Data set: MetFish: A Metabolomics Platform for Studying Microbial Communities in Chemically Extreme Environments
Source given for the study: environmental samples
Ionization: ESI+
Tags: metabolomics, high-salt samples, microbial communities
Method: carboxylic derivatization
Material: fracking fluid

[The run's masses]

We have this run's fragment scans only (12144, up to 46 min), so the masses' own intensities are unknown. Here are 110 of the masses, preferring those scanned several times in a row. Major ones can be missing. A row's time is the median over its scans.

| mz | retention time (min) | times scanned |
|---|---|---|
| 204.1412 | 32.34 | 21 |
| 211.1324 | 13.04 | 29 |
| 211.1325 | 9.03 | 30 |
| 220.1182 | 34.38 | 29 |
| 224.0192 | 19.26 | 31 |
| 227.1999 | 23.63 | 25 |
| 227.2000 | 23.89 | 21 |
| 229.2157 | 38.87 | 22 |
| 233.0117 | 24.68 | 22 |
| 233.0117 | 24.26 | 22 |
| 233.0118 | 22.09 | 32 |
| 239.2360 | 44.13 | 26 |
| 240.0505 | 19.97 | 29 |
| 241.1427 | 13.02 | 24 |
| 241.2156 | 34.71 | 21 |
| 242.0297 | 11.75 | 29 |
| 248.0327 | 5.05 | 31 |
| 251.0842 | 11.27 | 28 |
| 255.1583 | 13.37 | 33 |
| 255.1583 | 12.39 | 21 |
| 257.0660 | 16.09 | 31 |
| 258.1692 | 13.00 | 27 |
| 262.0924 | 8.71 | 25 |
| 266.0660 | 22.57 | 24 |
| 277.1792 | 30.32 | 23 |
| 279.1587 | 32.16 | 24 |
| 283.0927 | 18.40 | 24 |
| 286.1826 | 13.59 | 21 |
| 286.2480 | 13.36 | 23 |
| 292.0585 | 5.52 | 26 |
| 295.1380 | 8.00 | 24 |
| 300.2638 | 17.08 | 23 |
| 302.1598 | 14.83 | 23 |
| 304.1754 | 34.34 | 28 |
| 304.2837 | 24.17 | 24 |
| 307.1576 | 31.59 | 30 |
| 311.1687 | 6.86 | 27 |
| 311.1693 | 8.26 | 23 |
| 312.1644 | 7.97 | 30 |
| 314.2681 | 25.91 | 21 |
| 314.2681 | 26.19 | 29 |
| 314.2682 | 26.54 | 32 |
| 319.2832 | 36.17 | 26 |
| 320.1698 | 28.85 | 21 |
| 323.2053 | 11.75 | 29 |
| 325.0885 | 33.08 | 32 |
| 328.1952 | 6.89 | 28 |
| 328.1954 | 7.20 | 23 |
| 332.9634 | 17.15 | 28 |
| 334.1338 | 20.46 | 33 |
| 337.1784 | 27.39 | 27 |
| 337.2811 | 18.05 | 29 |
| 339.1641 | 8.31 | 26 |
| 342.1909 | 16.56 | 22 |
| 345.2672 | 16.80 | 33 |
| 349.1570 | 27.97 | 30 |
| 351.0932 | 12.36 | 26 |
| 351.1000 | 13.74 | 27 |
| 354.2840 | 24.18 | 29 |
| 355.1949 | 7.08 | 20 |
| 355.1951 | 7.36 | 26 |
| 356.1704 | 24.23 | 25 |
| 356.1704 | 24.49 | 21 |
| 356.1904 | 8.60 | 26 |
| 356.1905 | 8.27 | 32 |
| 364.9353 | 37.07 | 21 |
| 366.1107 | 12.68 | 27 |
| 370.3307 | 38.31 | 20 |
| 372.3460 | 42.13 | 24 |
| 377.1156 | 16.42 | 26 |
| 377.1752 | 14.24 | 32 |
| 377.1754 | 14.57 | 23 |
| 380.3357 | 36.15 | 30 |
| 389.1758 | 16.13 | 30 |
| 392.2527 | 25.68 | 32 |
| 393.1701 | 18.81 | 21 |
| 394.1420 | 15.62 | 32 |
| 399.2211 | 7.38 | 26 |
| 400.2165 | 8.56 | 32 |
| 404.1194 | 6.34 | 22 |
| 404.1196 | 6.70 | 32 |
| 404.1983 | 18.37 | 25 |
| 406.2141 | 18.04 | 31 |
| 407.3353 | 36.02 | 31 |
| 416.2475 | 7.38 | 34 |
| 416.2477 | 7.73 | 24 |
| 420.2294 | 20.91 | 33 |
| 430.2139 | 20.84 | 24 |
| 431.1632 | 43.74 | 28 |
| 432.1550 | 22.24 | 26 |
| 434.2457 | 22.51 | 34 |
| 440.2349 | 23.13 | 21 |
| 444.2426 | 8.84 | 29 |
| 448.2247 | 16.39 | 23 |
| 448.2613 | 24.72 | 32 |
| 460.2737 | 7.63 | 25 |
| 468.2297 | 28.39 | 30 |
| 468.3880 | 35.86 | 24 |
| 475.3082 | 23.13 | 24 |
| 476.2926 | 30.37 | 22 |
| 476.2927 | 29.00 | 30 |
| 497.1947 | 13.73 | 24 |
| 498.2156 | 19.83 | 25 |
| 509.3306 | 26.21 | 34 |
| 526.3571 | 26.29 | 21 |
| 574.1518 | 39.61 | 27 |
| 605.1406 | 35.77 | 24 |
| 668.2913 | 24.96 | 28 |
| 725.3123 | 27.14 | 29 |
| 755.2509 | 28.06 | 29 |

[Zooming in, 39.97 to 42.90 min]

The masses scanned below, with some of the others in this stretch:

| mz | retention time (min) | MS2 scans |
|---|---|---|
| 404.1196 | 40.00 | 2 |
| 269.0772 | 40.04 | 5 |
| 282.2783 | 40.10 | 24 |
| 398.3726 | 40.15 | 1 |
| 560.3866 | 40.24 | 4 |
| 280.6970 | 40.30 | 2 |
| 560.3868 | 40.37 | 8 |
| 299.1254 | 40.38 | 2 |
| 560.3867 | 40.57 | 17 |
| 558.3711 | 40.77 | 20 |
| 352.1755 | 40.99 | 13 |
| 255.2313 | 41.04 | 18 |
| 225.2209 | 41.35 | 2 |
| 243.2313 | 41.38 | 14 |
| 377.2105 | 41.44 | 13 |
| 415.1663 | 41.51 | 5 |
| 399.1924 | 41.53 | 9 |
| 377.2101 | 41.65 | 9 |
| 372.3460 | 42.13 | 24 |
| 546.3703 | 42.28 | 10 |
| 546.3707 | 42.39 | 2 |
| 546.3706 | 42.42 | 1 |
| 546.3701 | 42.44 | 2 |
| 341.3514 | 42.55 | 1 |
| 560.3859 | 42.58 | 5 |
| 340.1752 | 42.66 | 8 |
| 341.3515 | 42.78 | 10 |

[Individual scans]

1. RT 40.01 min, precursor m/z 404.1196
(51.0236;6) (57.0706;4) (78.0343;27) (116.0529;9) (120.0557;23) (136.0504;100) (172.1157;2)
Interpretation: Small ions: 120.0557 C6H6N3+, 78.0343 C5H4N+. Formula candidates: C18H22N5O2S2+ 0.42. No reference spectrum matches.

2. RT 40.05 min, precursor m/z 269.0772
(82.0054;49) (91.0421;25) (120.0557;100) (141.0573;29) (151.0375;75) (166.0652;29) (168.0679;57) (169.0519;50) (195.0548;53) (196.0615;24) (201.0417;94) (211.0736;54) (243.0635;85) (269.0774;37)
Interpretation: Ion formula probably C12H9N6O2+. Confidence 0.57.
Chance of each structure for C12H8N6O2 [M+H]+:
5-(benzotriazol-1-yloxy)-2H-benzotriazol-4-ol, Oc1c(On2nnc3ccccc32)ccc2n[nH]nc12 (0.20)
O=[N+]([O-])c1ccccc1N=Nn1nnc2ccccc21 (in silico) (0.07)
other (0.73)
Assigned peaks:
269.0774 C12H9N6O2+ precursor
243.0635 C10H7N6O2+ (loss of C2H2)
211.0736 C10H7N6+ (loss of C2H2O2)
201.0417 C9H5N4O2+ (loss of C3H4N2)
196.0615 C10H6N5+ (loss of C2H3NO2)
169.0519 C9H5N4+ (loss of C3H4N2O2)
120.0557 C6H6N3+ (loss of C6H3N3O2)
91.0421 C6H5N+•
82.0054 C4H2O2+•

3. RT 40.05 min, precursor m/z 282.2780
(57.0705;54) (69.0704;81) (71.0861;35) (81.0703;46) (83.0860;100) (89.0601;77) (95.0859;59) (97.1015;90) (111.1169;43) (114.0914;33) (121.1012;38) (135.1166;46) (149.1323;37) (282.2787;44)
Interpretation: The ion is C18H36NO+. Confidence 1.00. Class: Fatty Acyls.
Assigned peaks:
282.2787 C18H36NO+ precursor
149.1323 C11H17+
135.1166 C10H15+
121.1012 C9H13+
114.0914 C6H12NO+ (loss of C12H24)
111.1169 C8H15+ (loss of C10H21NO)
97.1015 C7H13+ (loss of C11H23NO)
95.0859 C7H11+ (loss of C11H25NO)
83.0860 C6H11+ (loss of C12H25NO)
81.0703 C6H9+
71.0861 C5H11+
69.0704 C5H9+
57.0705 C4H9+

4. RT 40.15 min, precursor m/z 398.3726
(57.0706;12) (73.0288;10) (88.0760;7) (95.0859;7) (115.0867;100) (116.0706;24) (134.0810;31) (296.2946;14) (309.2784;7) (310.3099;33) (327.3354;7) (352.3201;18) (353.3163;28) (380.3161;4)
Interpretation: Mass differences fit C2H7N to 353.3163. Small ions: 134.0810 C5H12NO3+, 116.0706 C5H10NO2+, 115.0867 C5H11N2O+, 95.0859 C7H11+, 88.0760 C4H10NO+, 73.0288 C3H5O2+. No formula scored well. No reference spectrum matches.

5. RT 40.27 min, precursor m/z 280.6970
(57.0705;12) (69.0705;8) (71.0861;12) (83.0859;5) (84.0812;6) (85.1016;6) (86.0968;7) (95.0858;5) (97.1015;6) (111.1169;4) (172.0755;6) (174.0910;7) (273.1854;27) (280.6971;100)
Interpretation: Small ions: 71.0861 C5H11+, 69.0705 C5H9+. No formula scored well. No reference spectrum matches.

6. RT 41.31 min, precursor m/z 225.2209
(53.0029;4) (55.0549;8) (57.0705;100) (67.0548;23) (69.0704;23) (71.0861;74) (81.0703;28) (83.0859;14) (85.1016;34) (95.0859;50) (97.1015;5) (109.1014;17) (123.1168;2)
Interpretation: The ion is C15H29O+. Confidence 1.00. Class: Fatty Acyls.
Assigned peaks:
109.1014 C8H13+ (loss of C7H16O)
97.1015 C7H13+ (loss of C8H16O)
95.0859 C7H11+ (loss of C8H18O)
85.1016 C6H13+ (loss of C9H16O)
83.0859 C6H11+ (loss of C9H18O)
81.0703 C6H9+ (loss of C9H20O)
71.0861 C5H11+ (loss of C10H18O)
69.0704 C5H9+ (loss of C10H20O)
67.0548 C5H7+ (loss of C10H22O)
57.0705 C4H9+ (loss of C11H20O)
55.0549 C4H7+ (loss of C11H22O)

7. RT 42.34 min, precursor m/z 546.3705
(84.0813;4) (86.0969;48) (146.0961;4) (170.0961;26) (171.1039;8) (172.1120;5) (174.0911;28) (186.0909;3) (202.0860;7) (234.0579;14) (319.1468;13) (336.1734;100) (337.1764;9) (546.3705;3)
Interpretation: C31H52N3O3S+; most likely C31H51N3O3S as [M+H]+. No structure assigned. Confidence 0.98. Class: Naphthalenes.
Chance of each structure for C31H51N3O3S [M+H]+:
CCCCCCCCCCCCCC(=O)NCCCCCNS(=O)(=O)c1cccc2c(N(C)C)cccc12 (in silico) (0.21)
other (0.79)
Assigned peaks:
546.3705 C31H52N3O3S+ precursor
336.1734 C17H26N3O2S+
234.0579 C12H12NO2S+
202.0860 C12H12NO2+
174.0911 C11H12NO+
172.1120 C12H14N+
170.0961 C12H12N+
86.0969 C5H12N+
84.0813 C5H10N+

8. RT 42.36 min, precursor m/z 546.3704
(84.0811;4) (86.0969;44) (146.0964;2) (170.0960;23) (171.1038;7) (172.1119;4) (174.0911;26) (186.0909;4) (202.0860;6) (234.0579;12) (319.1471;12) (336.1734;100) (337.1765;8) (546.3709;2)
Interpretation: C31H52N3O3S+; most likely C31H51N3O3S as [M+H]+. No structure assigned. Confidence 0.98. Class: Naphthalenes.
Chance of each structure for C31H51N3O3S [M+H]+:
CCCCCCCCCCCCCC(=O)NCCCCCNS(=O)(=O)c1cccc2c(N(C)C)cccc12 (in silico) (0.21)
other (0.79)
Assigned peaks:
546.3709 C31H52N3O3S+ precursor
336.1734 C17H26N3O2S+
319.1471 C17H23N2O2S+
234.0579 C12H12NO2S+
202.0860 C12H12NO2+
174.0911 C11H12NO+
172.1119 C12H14N+
170.0960 C12H12N+
86.0969 C5H12N+

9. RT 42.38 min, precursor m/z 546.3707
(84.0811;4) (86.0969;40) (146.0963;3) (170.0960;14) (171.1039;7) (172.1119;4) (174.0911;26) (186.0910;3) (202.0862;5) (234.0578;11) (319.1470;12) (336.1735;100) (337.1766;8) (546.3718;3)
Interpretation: C31H52N3O3S+; most likely C31H51N3O3S as [M+H]+. No structure assigned. Confidence 0.98. Class: Naphthalenes.
Chance of each structure for C31H51N3O3S [M+H]+:
CCCCCCCCCCCCCC(=O)NCCCCCNS(=O)(=O)c1cccc2c(N(C)C)cccc12 (in silico) (0.21)
other (0.79)
Assigned peaks:
546.3718 C31H52N3O3S+ precursor
336.1735 C17H26N3O2S+
319.1470 C17H23N2O2S+
234.0578 C12H12NO2S+
202.0862 C12H12NO2+
174.0911 C11H12NO+
170.0960 C12H12N+
86.0969 C5H12N+

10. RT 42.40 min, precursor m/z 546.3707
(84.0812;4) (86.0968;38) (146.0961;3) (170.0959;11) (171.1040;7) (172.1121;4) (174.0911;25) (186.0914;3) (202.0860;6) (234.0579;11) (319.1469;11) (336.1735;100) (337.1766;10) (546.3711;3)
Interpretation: C31H52N3O3S+; most likely C31H51N3O3S as [M+H]+. No structure assigned. Confidence 0.98. Class: Naphthalenes.
Chance of each structure for C31H51N3O3S [M+H]+:
CCCCCCCCCCCCCC(=O)NCCCCCNS(=O)(=O)c1cccc2c(N(C)C)cccc12 (in silico) (0.21)
other (0.79)
Assigned peaks:
546.3711 C31H52N3O3S+ precursor
336.1735 C17H26N3O2S+
319.1469 C17H23N2O2S+
234.0579 C12H12NO2S+
202.0860 C12H12NO2+
174.0911 C11H12NO+
170.0959 C12H12N+
86.0968 C5H12N+

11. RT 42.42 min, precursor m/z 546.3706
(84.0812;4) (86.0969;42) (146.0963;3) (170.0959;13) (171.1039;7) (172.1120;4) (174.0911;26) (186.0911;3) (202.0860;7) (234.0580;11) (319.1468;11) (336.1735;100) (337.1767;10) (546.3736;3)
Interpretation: C31H52N3O3S+; most likely C31H51N3O3S as [M+H]+. No structure assigned. Confidence 0.98. Class: Naphthalenes.
Chance of each structure for C31H51N3O3S [M+H]+:
CCCCCCCCCCCCCC(=O)NCCCCCNS(=O)(=O)c1cccc2c(N(C)C)cccc12 (in silico) (0.21)
other (0.79)
Assigned peaks:
546.3736 C31H52N3O3S+ precursor
336.1735 C17H26N3O2S+
234.0580 C12H12NO2S+
202.0860 C12H12NO2+
174.0911 C11H12NO+
170.0959 C12H12N+
86.0969 C5H12N+

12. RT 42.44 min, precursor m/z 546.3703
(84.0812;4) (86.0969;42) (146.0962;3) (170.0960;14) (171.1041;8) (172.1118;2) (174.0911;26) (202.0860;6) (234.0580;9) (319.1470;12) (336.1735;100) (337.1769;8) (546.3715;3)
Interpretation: C31H52N3O3S+; most likely C31H51N3O3S as [M+H]+. No structure assigned. Confidence 0.98. Class: Naphthalenes.
Chance of each structure for C31H51N3O3S [M+H]+:
CCCCCCCCCCCCCC(=O)NCCCCCNS(=O)(=O)c1cccc2c(N(C)C)cccc12 (in silico) (0.21)
other (0.79)
Assigned peaks:
546.3715 C31H52N3O3S+ precursor
336.1735 C17H26N3O2S+
319.1470 C17H23N2O2S+
234.0580 C12H12NO2S+
202.0860 C12H12NO2+
174.0911 C11H12NO+
170.0960 C12H12N+
86.0969 C5H12N+

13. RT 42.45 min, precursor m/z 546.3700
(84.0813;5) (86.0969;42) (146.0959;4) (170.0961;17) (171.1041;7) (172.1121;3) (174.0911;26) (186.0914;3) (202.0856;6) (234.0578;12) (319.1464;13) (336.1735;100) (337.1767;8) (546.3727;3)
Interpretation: C31H52N3O3S+; most likely C31H51N3O3S as [M+H]+. No structure assigned. Confidence 0.98. Class: Naphthalenes.
Chance of each structure for C31H51N3O3S [M+H]+:
CCCCCCCCCCCCCC(=O)NCCCCCNS(=O)(=O)c1cccc2c(N(C)C)cccc12 (in silico) (0.21)
other (0.79)
Assigned peaks:
546.3727 C31H52N3O3S+ precursor
336.1735 C17H26N3O2S+
234.0578 C12H12NO2S+
202.0856 C12H12NO2+
174.0911 C11H12NO+
170.0961 C12H12N+
86.0969 C5H12N+
84.0813 C5H10N+

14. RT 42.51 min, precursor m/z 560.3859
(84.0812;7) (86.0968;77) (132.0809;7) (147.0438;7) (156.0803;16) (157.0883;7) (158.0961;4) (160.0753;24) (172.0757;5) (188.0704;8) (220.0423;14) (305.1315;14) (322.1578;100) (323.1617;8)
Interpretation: C32H54N3O3S+; most likely C32H53N3O3S as [M+H]+. No structure assigned. Confidence 0.90. Class: Naphthalenes.
Chance of each structure for C32H53N3O3S [M+H]+:
CCCCCCCCCCCCCCCC(=O)NCCCCCNS(=O)(=O)c1cccc2c(NC)cccc12 (in silico) (0.20)
other (0.80)
Assigned peaks:
322.1578 C16H24N3O2S+
305.1315 C16H21N2O2S+
220.0423 C11H10NO2S+
188.0704 C11H10NO2+
172.0757 C11H10NO+
160.0753 C10H10NO+
158.0961 C11H12N+
156.0803 C11H10N+
147.0438 C9H7O2+
132.0809 C9H10N+
86.0968 C5H12N+
84.0812 C5H10N+

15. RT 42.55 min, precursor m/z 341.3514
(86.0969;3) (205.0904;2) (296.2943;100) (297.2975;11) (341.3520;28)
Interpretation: C21H45N2O+; most likely C21H44N2O as [M+H]+. No structure assigned. Confidence 0.99. Class: Fatty Acyls.
Chance of each structure for C21H44N2O [M+H]+:
N-[3-(dimethylamino)propyl]hexadecanamide, CCCCCCCCCCCCCCCC(=O)NCCCN(C)C (0.61)
other (0.39)
Assigned peaks:
341.3520 C21H45N2O+ precursor
296.2943 C19H38NO+ (loss of C2H7N)

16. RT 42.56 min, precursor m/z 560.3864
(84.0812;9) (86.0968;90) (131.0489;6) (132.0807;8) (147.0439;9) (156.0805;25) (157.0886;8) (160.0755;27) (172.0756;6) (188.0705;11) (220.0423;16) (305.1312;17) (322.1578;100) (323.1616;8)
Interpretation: C32H54N3O3S+; most likely C32H53N3O3S as [M+H]+. No structure assigned. Confidence 0.90. Class: Naphthalenes.
Chance of each structure for C32H53N3O3S [M+H]+:
CCCCCCCCCCCCCCCC(=O)NCCCCCNS(=O)(=O)c1cccc2c(NC)cccc12 (in silico) (0.20)
other (0.80)
Assigned peaks:
322.1578 C16H24N3O2S+
220.0423 C11H10NO2S+
188.0705 C11H10NO2+
172.0756 C11H10NO+
160.0755 C10H10NO+
156.0805 C11H10N+
147.0439 C9H7O2+
132.0807 C9H10N+
131.0489 C9H7O+
86.0968 C5H12N+
84.0812 C5H10N+

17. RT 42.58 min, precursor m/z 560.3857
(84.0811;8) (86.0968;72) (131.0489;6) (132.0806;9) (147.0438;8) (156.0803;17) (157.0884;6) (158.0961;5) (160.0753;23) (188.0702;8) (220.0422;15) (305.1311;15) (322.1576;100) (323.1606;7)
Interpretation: C32H54N3O3S+; most likely C32H53N3O3S as [M+H]+. No structure assigned. Confidence 0.90. Class: Naphthalenes.
Chance of each structure for C32H53N3O3S [M+H]+:
CCCCCCCCCCCCCCCC(=O)NCCCCCNS(=O)(=O)c1cccc2c(NC)cccc12 (in silico) (0.20)
other (0.80)
Assigned peaks:
220.0422 C11H10NO2S+
188.0702 C11H10NO2+
160.0753 C10H10NO+
158.0961 C11H12N+
156.0803 C11H10N+
147.0438 C9H7O2+
132.0806 C9H10N+
131.0489 C9H7O+
86.0968 C5H12N+
84.0811 C5H10N+

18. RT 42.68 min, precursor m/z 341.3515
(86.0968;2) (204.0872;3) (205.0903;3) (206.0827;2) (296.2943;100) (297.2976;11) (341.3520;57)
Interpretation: C21H45N2O+; most likely C21H44N2O as [M+H]+. No structure assigned. Confidence 0.99. Class: Fatty Acyls.
Chance of each structure for C21H44N2O [M+H]+:
N-[3-(dimethylamino)propyl]hexadecanamide, CCCCCCCCCCCCCCCC(=O)NCCCN(C)C (0.61)
other (0.39)
Assigned peaks:
341.3520 C21H45N2O+ precursor
296.2943 C19H38NO+ (loss of C2H7N)

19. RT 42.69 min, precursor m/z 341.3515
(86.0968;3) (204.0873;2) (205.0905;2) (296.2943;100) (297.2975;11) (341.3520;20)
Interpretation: C21H45N2O+; most likely C21H44N2O as [M+H]+. No structure assigned. Confidence 0.99. Class: Fatty Acyls.
Chance of each structure for C21H44N2O [M+H]+:
N-[3-(dimethylamino)propyl]hexadecanamide, CCCCCCCCCCCCCCCC(=O)NCCCN(C)C (0.61)
other (0.39)
Assigned peaks:
341.3520 C21H45N2O+ precursor
296.2943 C19H38NO+ (loss of C2H7N)

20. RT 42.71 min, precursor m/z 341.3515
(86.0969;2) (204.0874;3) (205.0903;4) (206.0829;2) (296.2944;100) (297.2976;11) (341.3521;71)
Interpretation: C21H45N2O+; most likely C21H44N2O as [M+H]+. No structure assigned. Confidence 0.99. Class: Fatty Acyls.
Chance of each structure for C21H44N2O [M+H]+:
N-[3-(dimethylamino)propyl]hexadecanamide, CCCCCCCCCCCCCCCC(=O)NCCCN(C)C (0.61)
other (0.39)
Assigned peaks:
341.3521 C21H45N2O+ precursor
296.2944 C19H38NO+ (loss of C2H7N)

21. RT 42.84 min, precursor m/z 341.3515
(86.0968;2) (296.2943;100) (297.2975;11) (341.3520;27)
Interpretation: C21H45N2O+; most likely C21H44N2O as [M+H]+. No structure assigned. Confidence 0.99. Class: Fatty Acyls.
Chance of each structure for C21H44N2O [M+H]+:
N-[3-(dimethylamino)propyl]hexadecanamide, CCCCCCCCCCCCCCCC(=O)NCCCN(C)C (0.61)
other (0.39)
Assigned peaks:
341.3520 C21H45N2O+ precursor
296.2943 C19H38NO+ (loss of C2H7N)

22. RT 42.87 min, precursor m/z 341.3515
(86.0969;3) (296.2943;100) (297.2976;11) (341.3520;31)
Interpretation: C21H45N2O+; most likely C21H44N2O as [M+H]+. No structure assigned. Confidence 0.99. Class: Fatty Acyls.
Chance of each structure for C21H44N2O [M+H]+:
N-[3-(dimethylamino)propyl]hexadecanamide, CCCCCCCCCCCCCCCC(=O)NCCCN(C)C (0.61)
other (0.39)
Assigned peaks:
341.3520 C21H45N2O+ precursor
296.2943 C19H38NO+ (loss of C2H7N)

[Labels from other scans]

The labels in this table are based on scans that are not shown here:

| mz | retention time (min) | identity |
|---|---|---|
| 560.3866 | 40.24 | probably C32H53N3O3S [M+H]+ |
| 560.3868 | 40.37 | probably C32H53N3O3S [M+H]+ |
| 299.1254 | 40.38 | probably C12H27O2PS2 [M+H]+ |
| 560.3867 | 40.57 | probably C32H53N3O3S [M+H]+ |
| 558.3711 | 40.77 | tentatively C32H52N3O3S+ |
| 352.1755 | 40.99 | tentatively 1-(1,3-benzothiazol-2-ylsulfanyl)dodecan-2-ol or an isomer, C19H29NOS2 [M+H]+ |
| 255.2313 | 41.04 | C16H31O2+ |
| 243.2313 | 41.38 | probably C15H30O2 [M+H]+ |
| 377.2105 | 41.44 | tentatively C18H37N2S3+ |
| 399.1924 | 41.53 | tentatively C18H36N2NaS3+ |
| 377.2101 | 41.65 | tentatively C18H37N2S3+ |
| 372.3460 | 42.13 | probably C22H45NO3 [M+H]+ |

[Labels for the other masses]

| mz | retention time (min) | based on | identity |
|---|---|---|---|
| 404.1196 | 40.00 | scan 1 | not assigned |
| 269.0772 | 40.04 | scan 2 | tentatively C12H9N6O2+ |
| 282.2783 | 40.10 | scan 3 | C18H36NO+ |
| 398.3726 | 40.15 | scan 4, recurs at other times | not assigned (perhaps background, or a peak's tail) |
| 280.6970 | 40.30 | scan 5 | not assigned |
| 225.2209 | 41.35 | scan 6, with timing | probably [M+H-H2O]+ of the molecule that gives 243.2313 (C15H30O2) |
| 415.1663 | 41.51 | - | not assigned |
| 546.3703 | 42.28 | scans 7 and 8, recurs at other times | probably C31H51N3O3S [M+H]+ (perhaps background, or a peak's tail) |
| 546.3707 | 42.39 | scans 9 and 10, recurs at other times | probably C31H51N3O3S [M+H]+ (perhaps background, or a peak's tail) |
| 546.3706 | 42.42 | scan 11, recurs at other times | probably C31H51N3O3S [M+H]+ (perhaps background, or a peak's tail) |
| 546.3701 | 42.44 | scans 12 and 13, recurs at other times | probably C31H51N3O3S [M+H]+ (perhaps background, or a peak's tail) |
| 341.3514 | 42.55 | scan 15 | probably C21H44N2O [M+H]+ |
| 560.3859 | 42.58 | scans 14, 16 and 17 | probably C32H53N3O3S [M+H]+ |
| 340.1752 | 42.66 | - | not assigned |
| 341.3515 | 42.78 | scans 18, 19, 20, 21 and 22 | probably C21H44N2O [M+H]+ |

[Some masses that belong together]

- At 41.38 min, 2 masses probably come from one molecule, C15H30O2: 243.2313 [M+H]+ and 225.2209 [M+H-H2O]+.